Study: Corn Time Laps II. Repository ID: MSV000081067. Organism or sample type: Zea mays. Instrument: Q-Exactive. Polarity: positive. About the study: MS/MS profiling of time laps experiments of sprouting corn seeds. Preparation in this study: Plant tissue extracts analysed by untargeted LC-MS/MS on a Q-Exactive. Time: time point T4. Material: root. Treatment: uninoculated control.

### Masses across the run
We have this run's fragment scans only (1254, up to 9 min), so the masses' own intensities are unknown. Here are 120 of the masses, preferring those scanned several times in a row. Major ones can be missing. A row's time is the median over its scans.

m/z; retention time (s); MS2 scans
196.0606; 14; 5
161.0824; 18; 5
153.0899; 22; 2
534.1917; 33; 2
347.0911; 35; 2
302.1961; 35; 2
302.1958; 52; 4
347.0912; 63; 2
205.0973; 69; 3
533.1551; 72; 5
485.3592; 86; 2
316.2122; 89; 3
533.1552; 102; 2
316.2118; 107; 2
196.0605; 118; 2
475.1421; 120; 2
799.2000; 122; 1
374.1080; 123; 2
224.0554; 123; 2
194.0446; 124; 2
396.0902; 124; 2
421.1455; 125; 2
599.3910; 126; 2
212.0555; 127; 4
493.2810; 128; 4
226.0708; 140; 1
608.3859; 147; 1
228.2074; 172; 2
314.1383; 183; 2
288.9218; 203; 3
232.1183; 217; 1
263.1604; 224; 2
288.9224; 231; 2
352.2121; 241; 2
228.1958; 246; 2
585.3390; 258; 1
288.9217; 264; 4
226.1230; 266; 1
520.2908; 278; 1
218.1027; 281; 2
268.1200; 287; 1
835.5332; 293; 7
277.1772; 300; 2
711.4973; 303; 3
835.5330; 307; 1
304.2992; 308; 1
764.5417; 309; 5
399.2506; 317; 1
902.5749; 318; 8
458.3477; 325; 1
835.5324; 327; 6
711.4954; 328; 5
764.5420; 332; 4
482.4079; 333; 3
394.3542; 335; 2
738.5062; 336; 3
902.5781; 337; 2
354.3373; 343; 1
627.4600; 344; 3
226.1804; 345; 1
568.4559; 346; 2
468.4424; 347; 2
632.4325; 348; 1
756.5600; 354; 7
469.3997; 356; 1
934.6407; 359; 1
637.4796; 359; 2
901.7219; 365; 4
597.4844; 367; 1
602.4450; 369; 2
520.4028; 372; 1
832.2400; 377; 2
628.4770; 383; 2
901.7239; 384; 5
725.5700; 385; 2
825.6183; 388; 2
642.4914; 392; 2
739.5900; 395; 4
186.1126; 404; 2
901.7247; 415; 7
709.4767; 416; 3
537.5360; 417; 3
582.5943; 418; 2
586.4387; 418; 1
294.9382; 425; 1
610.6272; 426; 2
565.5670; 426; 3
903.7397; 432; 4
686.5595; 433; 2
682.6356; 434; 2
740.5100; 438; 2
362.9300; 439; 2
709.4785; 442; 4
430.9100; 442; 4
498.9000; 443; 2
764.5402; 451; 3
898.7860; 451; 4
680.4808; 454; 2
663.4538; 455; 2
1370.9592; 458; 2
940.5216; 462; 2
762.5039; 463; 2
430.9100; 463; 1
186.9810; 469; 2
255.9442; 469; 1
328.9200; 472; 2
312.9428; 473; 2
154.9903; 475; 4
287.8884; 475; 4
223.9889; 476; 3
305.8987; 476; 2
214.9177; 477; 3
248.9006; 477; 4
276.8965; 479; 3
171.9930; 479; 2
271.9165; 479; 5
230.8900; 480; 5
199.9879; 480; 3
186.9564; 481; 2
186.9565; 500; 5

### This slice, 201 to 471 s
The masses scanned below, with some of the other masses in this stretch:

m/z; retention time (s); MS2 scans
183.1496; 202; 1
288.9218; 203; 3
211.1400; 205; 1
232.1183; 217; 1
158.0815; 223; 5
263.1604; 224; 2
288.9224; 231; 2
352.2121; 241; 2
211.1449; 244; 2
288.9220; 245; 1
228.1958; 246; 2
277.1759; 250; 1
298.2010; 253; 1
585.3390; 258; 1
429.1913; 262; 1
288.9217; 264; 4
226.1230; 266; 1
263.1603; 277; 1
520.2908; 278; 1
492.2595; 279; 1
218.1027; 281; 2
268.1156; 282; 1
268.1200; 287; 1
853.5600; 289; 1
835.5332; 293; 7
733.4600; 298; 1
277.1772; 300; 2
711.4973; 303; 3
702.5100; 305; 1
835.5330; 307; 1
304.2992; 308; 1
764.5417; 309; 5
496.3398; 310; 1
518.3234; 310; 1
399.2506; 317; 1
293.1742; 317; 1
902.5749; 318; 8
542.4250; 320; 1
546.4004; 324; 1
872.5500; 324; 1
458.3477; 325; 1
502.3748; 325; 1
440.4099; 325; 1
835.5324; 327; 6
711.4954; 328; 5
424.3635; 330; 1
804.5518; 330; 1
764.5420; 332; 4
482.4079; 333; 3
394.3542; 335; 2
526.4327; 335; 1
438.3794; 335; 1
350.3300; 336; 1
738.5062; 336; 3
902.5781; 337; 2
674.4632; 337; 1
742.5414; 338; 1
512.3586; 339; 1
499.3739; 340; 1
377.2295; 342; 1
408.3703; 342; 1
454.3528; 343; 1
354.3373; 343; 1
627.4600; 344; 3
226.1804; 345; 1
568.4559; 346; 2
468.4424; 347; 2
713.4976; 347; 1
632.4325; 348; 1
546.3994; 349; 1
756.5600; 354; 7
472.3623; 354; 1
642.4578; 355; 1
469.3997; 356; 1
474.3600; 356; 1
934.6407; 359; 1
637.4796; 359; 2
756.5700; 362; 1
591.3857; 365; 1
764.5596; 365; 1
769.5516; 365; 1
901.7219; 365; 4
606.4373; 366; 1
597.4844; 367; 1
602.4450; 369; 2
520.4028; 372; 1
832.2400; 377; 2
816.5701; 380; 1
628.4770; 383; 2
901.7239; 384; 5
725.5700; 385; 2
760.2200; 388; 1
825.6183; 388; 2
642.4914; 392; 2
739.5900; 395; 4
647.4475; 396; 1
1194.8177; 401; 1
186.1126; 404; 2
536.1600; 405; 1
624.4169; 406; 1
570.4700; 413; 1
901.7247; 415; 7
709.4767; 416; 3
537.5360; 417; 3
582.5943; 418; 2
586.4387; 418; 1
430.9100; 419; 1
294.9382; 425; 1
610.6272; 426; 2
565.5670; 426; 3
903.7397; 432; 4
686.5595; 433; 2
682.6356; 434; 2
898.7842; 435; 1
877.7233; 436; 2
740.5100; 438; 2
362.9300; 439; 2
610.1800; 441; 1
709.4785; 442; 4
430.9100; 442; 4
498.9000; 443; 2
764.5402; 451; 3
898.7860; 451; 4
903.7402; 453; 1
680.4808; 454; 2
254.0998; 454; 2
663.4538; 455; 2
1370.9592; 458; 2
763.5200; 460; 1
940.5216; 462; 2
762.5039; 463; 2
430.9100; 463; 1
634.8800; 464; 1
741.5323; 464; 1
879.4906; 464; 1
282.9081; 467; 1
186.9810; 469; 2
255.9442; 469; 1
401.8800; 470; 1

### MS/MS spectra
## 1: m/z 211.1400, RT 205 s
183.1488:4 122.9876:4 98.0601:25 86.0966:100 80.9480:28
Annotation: By mass alone: 86.0966 C5H12N+. Possible markers: 86.0966 (leucine or isoleucine immonium). Ranked ion formulas (unconfirmed): C6H19N4O4+, score 0.28.

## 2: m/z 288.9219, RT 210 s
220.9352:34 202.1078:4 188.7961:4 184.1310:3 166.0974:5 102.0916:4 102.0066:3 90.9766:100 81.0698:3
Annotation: Reads as inorganic or metal-containing ion.

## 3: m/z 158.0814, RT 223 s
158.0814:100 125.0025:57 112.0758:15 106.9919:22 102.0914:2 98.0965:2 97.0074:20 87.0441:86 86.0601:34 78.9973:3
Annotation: Ion formula probably C7H12NO3+.
Assigned peaks:
86.0601: C4H8NO+ (loss of C3H4O2)
87.0441: C4H7O2+ (loss of C3H5NO)
112.0758: C6H10NO+ (loss of CH2O2)
158.0814: C7H12NO3+ (precursor)

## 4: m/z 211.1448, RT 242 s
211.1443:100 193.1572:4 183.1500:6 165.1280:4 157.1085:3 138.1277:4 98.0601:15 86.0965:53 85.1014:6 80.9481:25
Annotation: Tentatively Cyclo(proline-leucine), CC(C)CC1NC(=O)C2CCCN2C1=O or a related isomer (C11H18N2O2, [M+H]+). Likely class: Carboxylic acids and derivatives.
Chance of each structure for C11H18N2O2 [M+H]+:
0.43 Cyclo(proline-leucine), CC(C)CC1NC(=O)C2CCCN2C1=O
0.57 something else
Assigned peaks:
85.1014: C6H13+ (loss of C5H6N2O2)
86.0965: C5H12N+ (loss of C6H7NO2)
98.0601: C5H8NO+ (loss of C6H11NO)
138.1277: C9H16N+ (loss of C2H3NO2)
183.1500: C10H19N2O+ (loss of CO)
211.1443: C11H19N2O2+ (precursor)

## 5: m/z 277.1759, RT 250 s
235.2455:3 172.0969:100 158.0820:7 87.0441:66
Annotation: Ion formula probably C12H25N2O5+.
Assigned peaks:
87.0441: C4H7O2+ (loss of C8H18N2O3)
158.0820: C7H12NO3+ (loss of C5H13NO2)
172.0969: C8H14NO3+ (loss of C4H11NO2)

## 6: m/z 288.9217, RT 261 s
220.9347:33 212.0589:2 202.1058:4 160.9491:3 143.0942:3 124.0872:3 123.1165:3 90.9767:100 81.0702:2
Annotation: Reads as inorganic or metal-containing ion.

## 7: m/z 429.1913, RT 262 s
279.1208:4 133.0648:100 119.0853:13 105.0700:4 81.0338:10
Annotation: Ion formula probably C24H29O7+.
Assigned peaks:
81.0338: C5H5O+
119.0853: C9H11+
133.0648: C9H9O+

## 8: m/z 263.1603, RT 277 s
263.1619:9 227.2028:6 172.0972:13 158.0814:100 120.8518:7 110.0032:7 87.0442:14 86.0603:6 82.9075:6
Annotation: Ion formula probably C11H23N2O5+.
Chance of each structure:
0.06 NCCOCCOCCNC(=O)CCCC(=O)O as [M+H]+
0.06 2-(butanoylamino)-5-ethoxy-5-oxopentanoic acid, CCCC(=O)NC(CCC(=O)OCC)C(=O)O as [M+NH4]+
0.88 something else
Assigned peaks:
86.0603: C4H8NO+ (loss of C7H15NO4)
87.0442: C4H7O2+ (loss of C7H16N2O3)
158.0814: C7H12NO3+ (loss of C4H11NO2)
172.0972: C8H14NO3+ (loss of C3H9NO2)
263.1619: C11H23N2O5+ (precursor)

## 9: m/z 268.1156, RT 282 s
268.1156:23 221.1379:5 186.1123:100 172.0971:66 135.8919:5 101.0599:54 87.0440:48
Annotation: Ion formula probably C11H19NNaO5+. Another ion of the same compound would help confirm this.
Assigned peaks:
87.0440: C4H7O2+ (loss of C7H12NNaO3)
101.0599: C5H9O2+ (loss of C6H10NNaO3)
172.0971: C8H14NO3+ (loss of C3H5NaO2)
186.1123: C9H16NO3+ (loss of C2H3NaO2)
268.1156: C11H19NNaO5+ (precursor)

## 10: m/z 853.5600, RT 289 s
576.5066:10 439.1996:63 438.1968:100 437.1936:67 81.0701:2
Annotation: Ion formula probably C43H83NO13P+. The selected precursor is its M+1 isotope peak.

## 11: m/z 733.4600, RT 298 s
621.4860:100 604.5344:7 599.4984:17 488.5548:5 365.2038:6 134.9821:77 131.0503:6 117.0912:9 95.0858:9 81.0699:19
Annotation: By mass alone: 117.0912 C6H13O2+, 95.0858 C7H11+, 81.0699 C6H9+.

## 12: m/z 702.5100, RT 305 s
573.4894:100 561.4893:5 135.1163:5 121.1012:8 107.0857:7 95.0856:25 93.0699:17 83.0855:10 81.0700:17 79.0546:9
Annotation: Tentatively CCC=CCC=CCC=CCCCCCCCC(=O)OC(COC(=O)CCCCCCCCCCCCCCC)COP(=O)(O)OC or a related isomer (C38H69O8P, [M+NH4]+). Likely class: Glycerophospholipids.
Assigned peaks:
79.0546: C6H7+
81.0700: C6H9+
83.0855: C6H11+
93.0699: C7H9+
95.0856: C7H11+
107.0857: C8H11+
121.1012: C9H13+
135.1163: C10H15+
561.4893: C36H65O4+ (loss of C2H8NO4P)
573.4894: C37H65O4+

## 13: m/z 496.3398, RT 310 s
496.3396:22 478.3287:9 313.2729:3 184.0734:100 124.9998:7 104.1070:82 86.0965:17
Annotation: Lipid: LPC 16:0 (C24H50NO7P, [M+H]+).
Assigned peaks:
86.0965: C5H12N+
104.1070: C5H14NO+
124.9998: C2H6O4P+
184.0734: C5H15NO4P+
478.3287: C24H49NO6P+ (loss of H2O)
496.3396: C24H51NO7P+ (precursor)

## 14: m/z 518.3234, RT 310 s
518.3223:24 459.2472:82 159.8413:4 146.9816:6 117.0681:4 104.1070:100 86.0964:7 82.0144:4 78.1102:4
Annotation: Appears at about the same time as scan 13, and together they fit one molecule, C24H50NO7P, as [M+H]+ there and [M+Na]+ here. Likely the lipid LPC 16:0 (C24H50NO7P, [M+Na]+).
Assigned peaks:
86.0964: C5H12N+
104.1070: C5H14NO+
146.9816: C2H5NaO4P+
459.2472: C21H41NaO7P+ (loss of C3H9N)
518.3223: C24H50NNaO7P+ (precursor)

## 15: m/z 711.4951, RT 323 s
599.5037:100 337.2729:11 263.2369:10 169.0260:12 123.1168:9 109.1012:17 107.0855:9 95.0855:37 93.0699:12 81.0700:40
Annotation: Tentatively CCCCCC=CCC=CCCCCCCCC(=O)OCC(COP(=O)(O)OC)OC(=O)CCCCCCCC=CCC=CCCCCC or a related isomer (C40H71O8P, [M+H]+). Likely class: Glycerophospholipids.
Assigned peaks:
81.0700: C6H9+
93.0699: C7H9+
95.0855: C7H11+
107.0855: C8H11+
109.1012: C8H13+
123.1168: C9H15+
169.0260: C4H10O5P+
263.2369: C18H31O+
337.2729: C21H37O3+
599.5037: C39H67O4+ (loss of CH5O4P)

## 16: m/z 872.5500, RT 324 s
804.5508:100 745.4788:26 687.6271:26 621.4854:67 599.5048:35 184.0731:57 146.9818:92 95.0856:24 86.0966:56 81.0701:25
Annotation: By mass alone: 95.0856 C7H11+, 86.0966 C5H12N+, 81.0701 C6H9+.

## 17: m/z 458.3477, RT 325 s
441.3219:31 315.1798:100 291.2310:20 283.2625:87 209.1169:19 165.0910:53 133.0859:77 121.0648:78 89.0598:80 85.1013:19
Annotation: Ion C25H48NO6+, likely [M+NH4]+ of C25H44O6; structure open.
Chance of each structure for C25H44O6 [M+NH4]+:
0.28 CCCCCCC(C)(C)c1ccc(OCCOCCOCCOCCOCCO)cc1
0.14 CCCCCCCCCc1ccc(OCCOCCOCCOCCOCCO)cc1
0.58 something else
Assigned peaks:
85.1013: C6H13+
121.0648: C8H9O+
165.0910: C10H13O2+
209.1169: C12H17O3+
283.2625: C18H35O2+ (loss of C7H13NO4)
315.1798: C16H27O6+ (loss of C9H21N)
441.3219: C25H45O6+ (loss of NH3)

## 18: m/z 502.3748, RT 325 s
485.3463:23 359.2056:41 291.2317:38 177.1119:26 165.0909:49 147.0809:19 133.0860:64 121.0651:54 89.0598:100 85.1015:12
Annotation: Ion C27H52NO7+, likely [M+NH4]+ of C27H48O7; structure open. Likely class: Benzene and substituted derivatives.
Chance of each structure for C27H48O7 [M+NH4]+:
0.21 CCCCCCC(C)(C)c1ccc(OCCOCCOCCOCCOCCOCCO)cc1
0.14 CCCCCCCCCc1ccc(OCCOCCOCCOCCOCCOCCO)cc1
0.65 something else
Assigned peaks:
85.1015: C6H13+
121.0651: C8H9O+
147.0809: C10H11O+
165.0909: C10H13O2+
359.2056: C18H31O7+ (loss of C9H21N)
485.3463: C27H49O7+ (loss of NH3)

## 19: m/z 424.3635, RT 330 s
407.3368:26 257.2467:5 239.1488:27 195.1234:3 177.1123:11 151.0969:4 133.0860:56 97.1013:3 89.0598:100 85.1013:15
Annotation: [M+NH4]+ of C22H46O6; probably Laureth-5, CCCCCCCCCCCCOCCOCCOCCOCCOCCO or a near isomer. Likely class: Organooxygen compounds.
Assigned peaks:
85.1013: C6H13+
151.0969: C6H15O4+
239.1488: C10H23O6+ (loss of C12H27N)
407.3368: C22H47O6+ (loss of NH3)

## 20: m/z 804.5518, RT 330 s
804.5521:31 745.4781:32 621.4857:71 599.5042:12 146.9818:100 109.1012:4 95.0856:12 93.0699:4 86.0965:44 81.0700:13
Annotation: Tentatively the lipid PC 36:4 (C44H80NO8P, [M+Na]+).
Assigned peaks:
81.0700: C6H9+
86.0965: C5H12N+
93.0699: C7H9+
95.0856: C7H11+
109.1012: C8H13+
146.9818: C2H5NaO4P+
745.4781: C41H71NaO8P+ (loss of C3H9N)
804.5521: C44H80NNaO8P+ (precursor)

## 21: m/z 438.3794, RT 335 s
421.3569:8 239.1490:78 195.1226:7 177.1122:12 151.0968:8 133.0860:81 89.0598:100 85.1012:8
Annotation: Ion C23H52NO6+, likely [M+NH4]+ of C23H48O6; structure open. Likely class: Organooxygen compounds.
Chance of each structure for C23H48O6 [M+NH4]+:
0.20 2-[2-[2-[2-(2-tridecoxyethoxy)ethoxy]ethoxy]ethoxy]ethanol, CCCCCCCCCCCCCOCCOCCOCCOCCOCCO
0.11 CCCCCCCCCCCC(C)OCCOCCOCCOCCOCCO (in silico)
0.69 something else
Assigned peaks:
85.1012: C6H13+
151.0968: C6H15O4+
195.1226: C8H19O5+
239.1490: C10H23O6+ (loss of C13H29N)

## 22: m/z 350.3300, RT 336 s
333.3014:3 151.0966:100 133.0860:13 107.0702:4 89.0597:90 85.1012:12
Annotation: By mass alone: 133.0860 C6H13O3+, 89.0597 C4H9O2+, 85.1012 C6H13+. Possible markers: 89.0597 (polyethylene glycol unit).

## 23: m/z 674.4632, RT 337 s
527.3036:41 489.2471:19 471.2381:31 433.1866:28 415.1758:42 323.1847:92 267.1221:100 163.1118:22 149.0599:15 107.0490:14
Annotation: Likely CC(C)(C)c1cc(CCC(=O)OCC(CO)(CO)COC(=O)CCc2cc(C(C)(C)C)c(O)c(C(C)(C)C)c2)cc(C(C)(C)C)c1O (C39H60O8, [M+NH4]+). Likely class: Benzene and substituted derivatives.
Chance of each structure for C39H60O8 [M+NH4]+:
0.77 CC(C)(C)c1cc(CCC(=O)OCC(CO)(CO)COC(=O)CCc2cc(C(C)(C)C)c(O)c(C(C)(C)C)c2)cc(C(C)(C)C)c1O
0.23 something else
Assigned peaks:
107.0490: C7H7O+ hydroxybenzyl
149.0599: C9H9O2+
163.1118: C11H15O+
267.1221: C14H19O5+
323.1847: C18H27O5+
433.1866: C23H29O8+
489.2471: C27H37O8+ (loss of C12H27N)

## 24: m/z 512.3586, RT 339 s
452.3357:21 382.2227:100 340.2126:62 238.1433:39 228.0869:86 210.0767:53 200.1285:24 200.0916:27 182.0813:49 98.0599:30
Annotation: Ion C28H50NO7+, likely [M+H]+ of C28H49NO7; structure open. A better scan would help confirm this.
Assigned peaks:
98.0599: C5H8NO+
182.0813: C9H12NO3+
200.0916: C9H14NO4+
200.1285: C10H18NO3+
210.0767: C10H12NO4+
228.0869: C10H14NO5+
238.1433: C13H20NO3+
340.2126: C18H30NO5+ (loss of C10H20O2)
382.2227: C20H32NO6+ (loss of C8H18O)
452.3357: C26H46NO5+ (loss of C2H4O2)

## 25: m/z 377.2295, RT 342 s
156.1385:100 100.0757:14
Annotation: By mass alone: 156.1385 C9H18NO+, 100.0757 C5H10NO+.

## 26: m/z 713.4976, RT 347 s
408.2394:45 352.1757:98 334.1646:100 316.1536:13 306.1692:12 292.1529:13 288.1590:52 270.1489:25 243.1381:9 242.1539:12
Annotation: No confident match or formula.

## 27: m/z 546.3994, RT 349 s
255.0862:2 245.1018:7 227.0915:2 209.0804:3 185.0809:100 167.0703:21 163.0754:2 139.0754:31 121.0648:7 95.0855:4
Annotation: Ion formula probably C27H57NNaO8+. Another ion of the same compound would help confirm this.
Assigned peaks:
121.0648: C8H9O+
139.0754: C8H11O2+
167.0703: C9H11O3+
185.0809: C9H13O4+
245.1018: C11H17O6+

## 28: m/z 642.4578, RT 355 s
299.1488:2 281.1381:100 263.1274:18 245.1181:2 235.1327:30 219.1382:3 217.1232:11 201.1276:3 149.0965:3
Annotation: Ion formula probably C35H64NO9+. Another ion of the same compound would help confirm this.
Assigned peaks:
217.1232: C14H17O2+
235.1327: C14H19O3+
263.1274: C15H19O4+
281.1381: C15H21O5+

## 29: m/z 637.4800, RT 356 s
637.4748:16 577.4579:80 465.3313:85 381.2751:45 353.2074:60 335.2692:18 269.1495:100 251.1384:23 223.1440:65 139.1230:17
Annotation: Ion C36H65N2O7+, likely [M+H]+ of C36H64N2O7; structure open. Another ion of the same compound would help confirm this.
Assigned peaks:
139.1230: C8H15N2+
223.1440: C12H19N2O2+
251.1384: C13H19N2O3+
269.1495: C13H21N2O4+
335.2692: C20H35N2O2+
353.2074: C18H29N2O5+
381.2751: C21H37N2O4+
465.3313: C26H45N2O5+ (loss of C10H20O2)
577.4579: C34H61N2O5+ (loss of C2H4O2)
637.4748: C36H65N2O7+ (precursor)

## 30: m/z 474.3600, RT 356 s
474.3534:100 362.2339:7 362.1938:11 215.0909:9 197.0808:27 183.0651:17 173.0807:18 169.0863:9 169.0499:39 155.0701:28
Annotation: Ion formula probably C26H50NO6+. The selected precursor is its M+2 isotope peak.

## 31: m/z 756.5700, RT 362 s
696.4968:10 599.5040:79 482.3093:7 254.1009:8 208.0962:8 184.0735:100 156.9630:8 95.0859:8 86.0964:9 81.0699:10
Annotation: By mass alone: 95.0859 C7H11+, 86.0964 C5H12N+, 81.0699 C6H9+.

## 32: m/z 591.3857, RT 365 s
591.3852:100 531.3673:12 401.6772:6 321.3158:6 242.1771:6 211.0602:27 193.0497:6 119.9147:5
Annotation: Ion C32H56NaO8+, likely [M+Na]+ of C32H56O8; structure open. A better scan would help confirm this.
Assigned peaks:
193.0497: C10H9O4+
211.0602: C10H11O5+
321.3158: C22H41O+
591.3852: C32H56NaO8+ (precursor)

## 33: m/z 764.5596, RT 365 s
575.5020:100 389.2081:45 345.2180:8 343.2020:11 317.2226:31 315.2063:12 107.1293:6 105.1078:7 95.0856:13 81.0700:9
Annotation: By mass alone: 95.0856 C7H11+, 81.0700 C6H9+.

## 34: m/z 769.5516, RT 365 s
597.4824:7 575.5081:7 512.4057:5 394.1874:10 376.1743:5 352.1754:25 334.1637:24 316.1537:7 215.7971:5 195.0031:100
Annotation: Ion formula probably C42H78N2O8P+. Another ion of the same compound would help confirm this.
Assigned peaks:
512.4057: C26H59NO6P+

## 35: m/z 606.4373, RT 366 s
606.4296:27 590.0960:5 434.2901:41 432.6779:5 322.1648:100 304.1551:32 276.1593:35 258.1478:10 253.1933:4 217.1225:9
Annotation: Ranked ion formulas (unconfirmed): C35H60NO7+, score 0.85. Assuming C35H60NO7+: assigned product ions: 434.2901 C25H40NO5+, 322.1648 C17H24NO5+, 304.1551 C17H22NO4+, 276.1593 C16H22NO3+, 258.1478 C16H20NO2+, 217.1225 C14H17O2+.

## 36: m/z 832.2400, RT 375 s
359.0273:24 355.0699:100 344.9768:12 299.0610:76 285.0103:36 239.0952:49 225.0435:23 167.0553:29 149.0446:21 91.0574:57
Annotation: Reads as siloxane background ion.

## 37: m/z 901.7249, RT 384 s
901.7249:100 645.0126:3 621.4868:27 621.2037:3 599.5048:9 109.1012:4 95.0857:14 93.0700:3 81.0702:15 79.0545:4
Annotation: Ion formula probably C57H98NaO6+.
Assigned peaks:
79.0545: C6H7+
81.0702: C6H9+
93.0700: C7H9+
95.0857: C7H11+
109.1012: C8H13+
599.5048: C39H67O4+
901.7249: C57H98NaO6+ (precursor)

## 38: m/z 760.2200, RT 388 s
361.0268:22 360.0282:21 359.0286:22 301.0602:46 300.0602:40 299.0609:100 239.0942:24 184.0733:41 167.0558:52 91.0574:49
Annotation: Reads as siloxane background ion.

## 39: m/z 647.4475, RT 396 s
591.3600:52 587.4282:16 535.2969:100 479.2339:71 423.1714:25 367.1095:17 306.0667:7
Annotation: The ion is C36H64NaO8+. A better scan would help confirm this. Much of the strong signal is not assigned to this ion.

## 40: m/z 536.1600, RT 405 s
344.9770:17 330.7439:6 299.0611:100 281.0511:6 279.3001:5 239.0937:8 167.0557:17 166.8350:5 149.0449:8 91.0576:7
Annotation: Reads as siloxane background ion.

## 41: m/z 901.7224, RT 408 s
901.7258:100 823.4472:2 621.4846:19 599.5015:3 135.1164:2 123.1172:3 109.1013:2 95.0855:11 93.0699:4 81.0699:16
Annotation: Ion formula probably C57H98NaO6+.
Assigned peaks:
81.0699: C6H9+
93.0699: C7H9+
95.0855: C7H11+
109.1013: C8H13+
123.1172: C9H15+
135.1164: C10H15+
621.4846: C39H66NaO4+
901.7258: C57H98NaO6+ (precursor)

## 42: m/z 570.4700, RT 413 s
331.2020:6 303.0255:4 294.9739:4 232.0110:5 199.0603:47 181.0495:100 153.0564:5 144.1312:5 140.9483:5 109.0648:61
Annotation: Ion C33H64NO6+, likely [M+NH4]+ of C33H60O6; structure open.
Chance of each structure for C33H60O6 [M+NH4]+:
0.19 tris(2-ethylhexyl) cyclohexane-1,2,4-tricarboxylate, CCCCC(CC)COC(=O)C1CCC(C(=O)OCC(CC)CCCC)C(C(=O)OCC(CC)CCCC)C1
0.05 tris(2-ethylhexyl) cyclohexane-1,2,3-tricarboxylate, CCCCC(CC)COC(=O)C1CCCC(C(=O)OCC(CC)CCCC)C1C(=O)OCC(CC)CCCC
0.05 tris(2-ethylhexyl) cyclohexane-1,3,5-tricarboxylate, CCCCC(CC)COC(=O)C1CC(C(=O)OCC(CC)CCCC)CC(C(=O)OCC(CC)CCCC)C1
0.04 tris(6-methylheptyl) cyclohexane-1,2,4-tricarboxylate, CC(C)CCCCCOC(=O)C1CCC(C(=O)OCCCCCC(C)C)C(C(=O)OCCCCCC(C)C)C1
0.04 trioctyl cyclohexane-1,2,4-tricarboxylate, CCCCCCCCOC(=O)C1CCC(C(=O)OCCCCCCCC)C(C(=O)OCCCCCCCC)C1
0.63 something else
Assigned peaks:
109.0648: C7H9O+
181.0495: C9H9O4+
199.0603: C9H11O5+

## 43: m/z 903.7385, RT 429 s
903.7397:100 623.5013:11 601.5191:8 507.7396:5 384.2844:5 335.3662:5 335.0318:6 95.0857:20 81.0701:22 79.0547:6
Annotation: Ion C57H100NaO6+, likely [M+Na]+ of C57H100O6; structure open. Likely class: Glycerolipids. A better scan would help confirm this.
Assigned peaks:
79.0547: C6H7+
81.0701: C6H9+
95.0857: C7H11+
335.3662: C24H47+
903.7397: C57H100NaO6+ (precursor)

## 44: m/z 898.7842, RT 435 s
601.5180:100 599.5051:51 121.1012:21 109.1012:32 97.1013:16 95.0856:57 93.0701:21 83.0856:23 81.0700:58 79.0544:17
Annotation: Appears at about the same time as scan 43, and the two masses fit one molecule, C57H100O6, as [M+Na]+ there and [M+NH4]+ here. Level 3: TG 54:5 | C57H100O6 | [M+NH4]+.
Assigned peaks:
79.0544: C6H7+
81.0700: C6H9+
83.0856: C6H11+
93.0701: C7H9+
95.0856: C7H11+
97.1013: C7H13+
109.1012: C8H13+
121.1012: C9H13+
599.5051: C39H67O4+
601.5180: C39H69O4+

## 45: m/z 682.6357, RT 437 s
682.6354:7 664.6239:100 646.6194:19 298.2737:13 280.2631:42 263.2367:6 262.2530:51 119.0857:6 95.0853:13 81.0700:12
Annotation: Ion C42H84NO5+, likely [M+H]+ of C42H83NO5; structure open.
Assigned peaks:
81.0700: C6H9+
95.0853: C7H11+
119.0857: C9H11+
262.2530: C18H32N+
263.2367: C18H31O+
280.2631: C18H34NO+
298.2737: C18H36NO2+
664.6239: C42H82NO4+ (loss of H2O)
682.6354: C42H84NO5+ (precursor)

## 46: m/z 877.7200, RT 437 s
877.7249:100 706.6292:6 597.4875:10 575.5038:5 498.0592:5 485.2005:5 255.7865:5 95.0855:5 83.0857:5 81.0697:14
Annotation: By mass alone: 95.0855 C7H11+, 83.0857 C6H11+, 81.0697 C6H9+.

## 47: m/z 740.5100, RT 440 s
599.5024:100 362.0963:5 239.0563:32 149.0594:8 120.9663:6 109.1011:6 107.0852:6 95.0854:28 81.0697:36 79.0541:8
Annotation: By mass alone: 109.1011 C8H13+, 107.0852 C8H11+, 95.0854 C7H11+, 81.0697 C6H9+, 79.0541 C6H7+.

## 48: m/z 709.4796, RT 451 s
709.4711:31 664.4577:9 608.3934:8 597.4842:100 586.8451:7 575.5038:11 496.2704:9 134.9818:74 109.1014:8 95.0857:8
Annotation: Ion C38H71NaO8P+, likely [M+Na]+ of C38H71O8P; structure open. A better scan would help confirm this.
Assigned peaks:
95.0857: C7H11+
109.1014: C8H13+
134.9818: CH5NaO4P+
709.4711: C38H71NaO8P+ (precursor)

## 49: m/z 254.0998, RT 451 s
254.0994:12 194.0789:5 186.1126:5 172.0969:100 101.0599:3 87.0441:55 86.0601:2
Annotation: Tentatively 2-[acetyl(2-acetyloxyethyl)amino]ethyl acetate, CC(=O)OCCN(CCOC(C)=O)C(C)=O (C10H17NO5, [M+Na]+).
Chance of each structure for C10H17NO5 [M+Na]+:
0.65 2-[acetyl(2-acetyloxyethyl)amino]ethyl acetate, CC(=O)OCCN(CCOC(C)=O)C(C)=O
0.35 something else
Assigned peaks:
87.0441: C4H7O2+ (loss of C6H10NNaO3)
172.0969: C8H14NO3+ (loss of C2H3NaO2)
186.1126: C9H16NO3+ (loss of CHNaO2)
194.0789: C8H13NNaO3+ (loss of C2H4O2)
254.0994: C10H17NNaO5+ (precursor)

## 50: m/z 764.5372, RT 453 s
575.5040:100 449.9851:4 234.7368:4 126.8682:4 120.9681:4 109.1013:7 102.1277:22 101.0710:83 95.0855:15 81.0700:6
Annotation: By mass alone: 109.1013 C8H13+, 102.1277 C6H16N+, 101.0710 C4H9N2O+, 95.0855 C7H11+, 81.0700 C6H9+.

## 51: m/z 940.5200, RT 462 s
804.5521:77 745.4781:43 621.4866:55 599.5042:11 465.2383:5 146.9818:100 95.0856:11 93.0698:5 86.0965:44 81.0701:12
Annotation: By mass alone: 95.0856 C7H11+, 86.0965 C5H12N+, 81.0701 C6H9+. Possible markers: 86.0965 (leucine or isoleucine immonium).

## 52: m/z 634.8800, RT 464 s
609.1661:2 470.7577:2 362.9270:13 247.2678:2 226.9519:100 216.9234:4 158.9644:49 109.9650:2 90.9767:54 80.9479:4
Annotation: Reads as salt cluster ion.

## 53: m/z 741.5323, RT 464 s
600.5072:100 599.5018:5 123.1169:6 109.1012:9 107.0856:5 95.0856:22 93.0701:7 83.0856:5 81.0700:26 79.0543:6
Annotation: By mass alone: 123.1169 C9H15+, 109.1012 C8H13+, 95.0856 C7H11+, 93.0701 C7H9+, 81.0700 C6H9+, 79.0543 C6H7+.

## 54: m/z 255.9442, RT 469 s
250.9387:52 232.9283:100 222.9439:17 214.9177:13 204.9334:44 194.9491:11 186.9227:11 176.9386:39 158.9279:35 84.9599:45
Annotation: Reads as inorganic or metal-containing ion.

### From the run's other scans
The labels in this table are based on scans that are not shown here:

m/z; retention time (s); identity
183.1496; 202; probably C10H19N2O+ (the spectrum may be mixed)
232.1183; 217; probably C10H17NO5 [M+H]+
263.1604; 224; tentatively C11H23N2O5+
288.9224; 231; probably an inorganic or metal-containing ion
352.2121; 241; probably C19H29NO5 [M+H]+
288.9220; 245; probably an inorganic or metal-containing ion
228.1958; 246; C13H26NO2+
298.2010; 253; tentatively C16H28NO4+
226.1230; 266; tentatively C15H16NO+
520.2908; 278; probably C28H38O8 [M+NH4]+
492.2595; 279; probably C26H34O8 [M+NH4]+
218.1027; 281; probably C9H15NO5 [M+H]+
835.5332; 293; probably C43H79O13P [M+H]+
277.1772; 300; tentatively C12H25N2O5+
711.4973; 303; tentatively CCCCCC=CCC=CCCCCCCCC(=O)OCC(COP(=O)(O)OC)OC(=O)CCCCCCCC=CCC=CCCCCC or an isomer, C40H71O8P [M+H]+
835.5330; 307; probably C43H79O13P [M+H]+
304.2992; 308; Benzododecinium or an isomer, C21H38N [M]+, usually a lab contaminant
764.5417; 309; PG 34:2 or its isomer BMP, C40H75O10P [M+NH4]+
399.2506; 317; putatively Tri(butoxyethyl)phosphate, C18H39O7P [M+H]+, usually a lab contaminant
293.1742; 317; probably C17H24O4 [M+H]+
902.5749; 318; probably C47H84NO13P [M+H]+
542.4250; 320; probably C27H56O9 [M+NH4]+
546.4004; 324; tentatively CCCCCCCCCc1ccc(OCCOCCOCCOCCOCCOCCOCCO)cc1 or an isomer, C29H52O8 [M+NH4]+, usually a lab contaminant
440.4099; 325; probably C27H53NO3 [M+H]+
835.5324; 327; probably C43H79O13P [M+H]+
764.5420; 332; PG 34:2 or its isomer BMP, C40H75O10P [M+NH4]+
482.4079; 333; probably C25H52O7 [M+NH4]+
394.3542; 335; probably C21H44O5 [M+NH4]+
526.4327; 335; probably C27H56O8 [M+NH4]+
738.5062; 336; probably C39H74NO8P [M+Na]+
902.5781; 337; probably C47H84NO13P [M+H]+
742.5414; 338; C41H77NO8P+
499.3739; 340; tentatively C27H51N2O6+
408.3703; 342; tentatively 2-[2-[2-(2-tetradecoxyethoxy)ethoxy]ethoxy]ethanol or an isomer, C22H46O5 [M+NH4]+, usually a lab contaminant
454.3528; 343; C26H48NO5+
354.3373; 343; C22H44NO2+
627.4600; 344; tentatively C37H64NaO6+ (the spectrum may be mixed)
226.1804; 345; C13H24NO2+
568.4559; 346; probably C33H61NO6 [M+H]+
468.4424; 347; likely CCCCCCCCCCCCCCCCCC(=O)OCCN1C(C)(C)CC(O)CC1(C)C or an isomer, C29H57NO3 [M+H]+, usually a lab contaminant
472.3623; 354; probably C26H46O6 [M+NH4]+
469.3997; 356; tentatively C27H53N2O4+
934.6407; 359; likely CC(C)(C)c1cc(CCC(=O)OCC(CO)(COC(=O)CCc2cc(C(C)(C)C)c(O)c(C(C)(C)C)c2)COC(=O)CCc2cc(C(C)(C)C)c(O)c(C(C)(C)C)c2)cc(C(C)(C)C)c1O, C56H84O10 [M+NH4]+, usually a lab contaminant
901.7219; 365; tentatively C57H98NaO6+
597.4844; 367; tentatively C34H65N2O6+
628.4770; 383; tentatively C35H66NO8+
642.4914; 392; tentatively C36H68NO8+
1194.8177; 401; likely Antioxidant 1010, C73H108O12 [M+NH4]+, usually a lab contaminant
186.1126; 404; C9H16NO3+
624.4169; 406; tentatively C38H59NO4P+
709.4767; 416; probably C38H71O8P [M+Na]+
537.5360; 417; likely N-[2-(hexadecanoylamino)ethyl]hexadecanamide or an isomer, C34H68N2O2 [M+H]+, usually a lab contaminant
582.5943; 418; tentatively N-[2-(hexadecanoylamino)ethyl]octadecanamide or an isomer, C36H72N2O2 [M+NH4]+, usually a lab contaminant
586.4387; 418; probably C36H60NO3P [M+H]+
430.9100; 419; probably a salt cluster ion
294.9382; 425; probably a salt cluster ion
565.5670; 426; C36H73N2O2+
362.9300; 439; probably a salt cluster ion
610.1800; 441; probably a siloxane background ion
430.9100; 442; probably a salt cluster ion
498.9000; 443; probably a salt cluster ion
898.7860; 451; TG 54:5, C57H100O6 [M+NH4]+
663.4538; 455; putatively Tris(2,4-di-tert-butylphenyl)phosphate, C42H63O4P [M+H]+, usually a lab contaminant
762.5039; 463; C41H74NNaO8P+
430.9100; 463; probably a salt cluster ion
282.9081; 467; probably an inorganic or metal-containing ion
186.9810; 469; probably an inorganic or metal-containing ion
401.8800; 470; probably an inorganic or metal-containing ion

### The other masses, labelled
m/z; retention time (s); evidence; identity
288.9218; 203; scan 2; probably an inorganic or metal-containing ion
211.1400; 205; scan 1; unknown
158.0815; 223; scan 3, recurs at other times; tentatively C7H12NO3+ (perhaps background, or a peak's tail)
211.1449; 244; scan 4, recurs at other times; tentatively Cyclo(proline-leucine) or an isomer, C11H18N2O2 [M+H]+ (perhaps background, or a peak's tail)
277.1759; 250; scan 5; tentatively C12H25N2O5+
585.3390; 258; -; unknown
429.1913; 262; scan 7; tentatively C24H29O7+
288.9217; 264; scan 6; probably an inorganic or metal-containing ion
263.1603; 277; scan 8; tentatively C11H23N2O5+
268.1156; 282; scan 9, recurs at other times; tentatively C11H19NNaO5+ (perhaps background, or a peak's tail)
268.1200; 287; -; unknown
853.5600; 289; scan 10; perhaps an isotope peak of C43H83NO13P+
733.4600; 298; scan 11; unknown
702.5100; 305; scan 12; tentatively CCC=CCC=CCC=CCCCCCCCC(=O)OC(COC(=O)CCCCCCCCCCCCCCC)COP(=O)(O)OC or an isomer, C38H69O8P [M+NH4]+
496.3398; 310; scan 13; LPC 16:0, C24H50NO7P [M+H]+
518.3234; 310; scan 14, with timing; probably [M+Na]+ of the molecule that gives 496.3398 (LPC 16:0)
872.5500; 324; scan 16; unknown
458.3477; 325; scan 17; probably C25H44O6 [M+NH4]+
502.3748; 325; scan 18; probably C27H48O7 [M+NH4]+
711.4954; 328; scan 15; tentatively CCCCCC=CCC=CCCCCCCCC(=O)OCC(COP(=O)(O)OC)OC(=O)CCCCCCCC=CCC=CCCCCC or an isomer, C40H71O8P [M+H]+
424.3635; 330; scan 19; likely Laureth-5 or an isomer, C22H46O6 [M+NH4]+, usually a lab contaminant
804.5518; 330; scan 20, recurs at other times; tentatively PC 36:4, C44H80NO8P [M+Na]+ (perhaps background, or a peak's tail)
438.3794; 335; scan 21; probably C23H48O6 [M+NH4]+
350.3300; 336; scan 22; unknown
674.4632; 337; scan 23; likely CC(C)(C)c1cc(CCC(=O)OCC(CO)(CO)COC(=O)CCc2cc(C(C)(C)C)c(O)c(C(C)(C)C)c2)cc(C(C)(C)C)c1O, C39H60O8 [M+NH4]+, usually a lab contaminant
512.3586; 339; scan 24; probably C28H49NO7 [M+H]+
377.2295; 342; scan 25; unknown
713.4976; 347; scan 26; unknown
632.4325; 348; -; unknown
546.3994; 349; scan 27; tentatively C27H57NNaO8+
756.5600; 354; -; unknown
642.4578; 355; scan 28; tentatively C35H64NO9+
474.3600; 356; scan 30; perhaps an isotope peak of C26H50NO6+
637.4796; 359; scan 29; probably C36H64N2O7 [M+H]+
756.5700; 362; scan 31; unknown
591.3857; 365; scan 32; probably C32H56O8 [M+Na]+
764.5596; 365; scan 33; unknown
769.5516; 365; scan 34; tentatively C42H78N2O8P+
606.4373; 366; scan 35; unknown
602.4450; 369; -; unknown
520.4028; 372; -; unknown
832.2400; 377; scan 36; probably a siloxane background ion
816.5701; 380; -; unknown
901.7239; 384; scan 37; tentatively C57H98NaO6+
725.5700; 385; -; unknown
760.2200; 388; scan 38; probably a siloxane background ion
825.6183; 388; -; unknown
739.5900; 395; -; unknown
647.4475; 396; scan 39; probably C36H64NaO8+ (the spectrum may be mixed)
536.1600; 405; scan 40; probably a siloxane background ion
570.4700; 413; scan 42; probably C33H60O6 [M+NH4]+
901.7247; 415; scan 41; tentatively C57H98NaO6+
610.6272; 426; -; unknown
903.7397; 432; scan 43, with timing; probably [M+Na]+ of the molecule that gives 898.7842 (TG 54:5)
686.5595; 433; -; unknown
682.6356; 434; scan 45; probably C42H83NO5 [M+H]+
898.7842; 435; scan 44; TG 54:5, C57H100O6 [M+NH4]+
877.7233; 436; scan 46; unknown
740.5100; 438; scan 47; unknown
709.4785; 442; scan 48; probably C38H71O8P [M+Na]+
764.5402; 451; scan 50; unknown
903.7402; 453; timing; probably [M+Na]+ of the molecule that gives 898.7860 (TG 54:5)
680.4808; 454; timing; probably [M+NH4]+ of the molecule that gives 663.4538 (putatively Tris(2,4-di-tert-butylphenyl)phosphate), usually a lab contaminant
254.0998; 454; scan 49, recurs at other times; tentatively 2-[acetyl(2-acetyloxyethyl)amino]ethyl acetate, C10H17NO5 [M+Na]+, usually a lab contaminant (perhaps background, or a peak's tail)
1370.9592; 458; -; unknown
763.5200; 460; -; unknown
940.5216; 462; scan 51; unknown
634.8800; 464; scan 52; probably a salt cluster ion
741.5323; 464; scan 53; unknown
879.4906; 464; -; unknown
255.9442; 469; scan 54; probably an inorganic or metal-containing ion

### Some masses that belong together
- At 310 s, 2 masses probably come from one molecule, LPC 16:0 (C24H50NO7P): 496.3398 [M+H]+ and 518.3234 [M+Na]+.
- At 435 s, 2 masses probably come from one molecule, TG 54:5 (C57H100O6): 898.7842 [M+NH4]+ and 903.7397 [M+Na]+.
- At 451 s, 2 masses probably come from one molecule, TG 54:5 (C57H100O6): 898.7860 [M+NH4]+ and 903.7402 [M+Na]+.
- At 455 s, 2 masses probably come from one molecule, putatively Tris(2,4-di-tert-butylphenyl)phosphate (C42H63O4P), usually a lab contaminant: 663.4538 [M+H]+ and 680.4808 [M+NH4]+.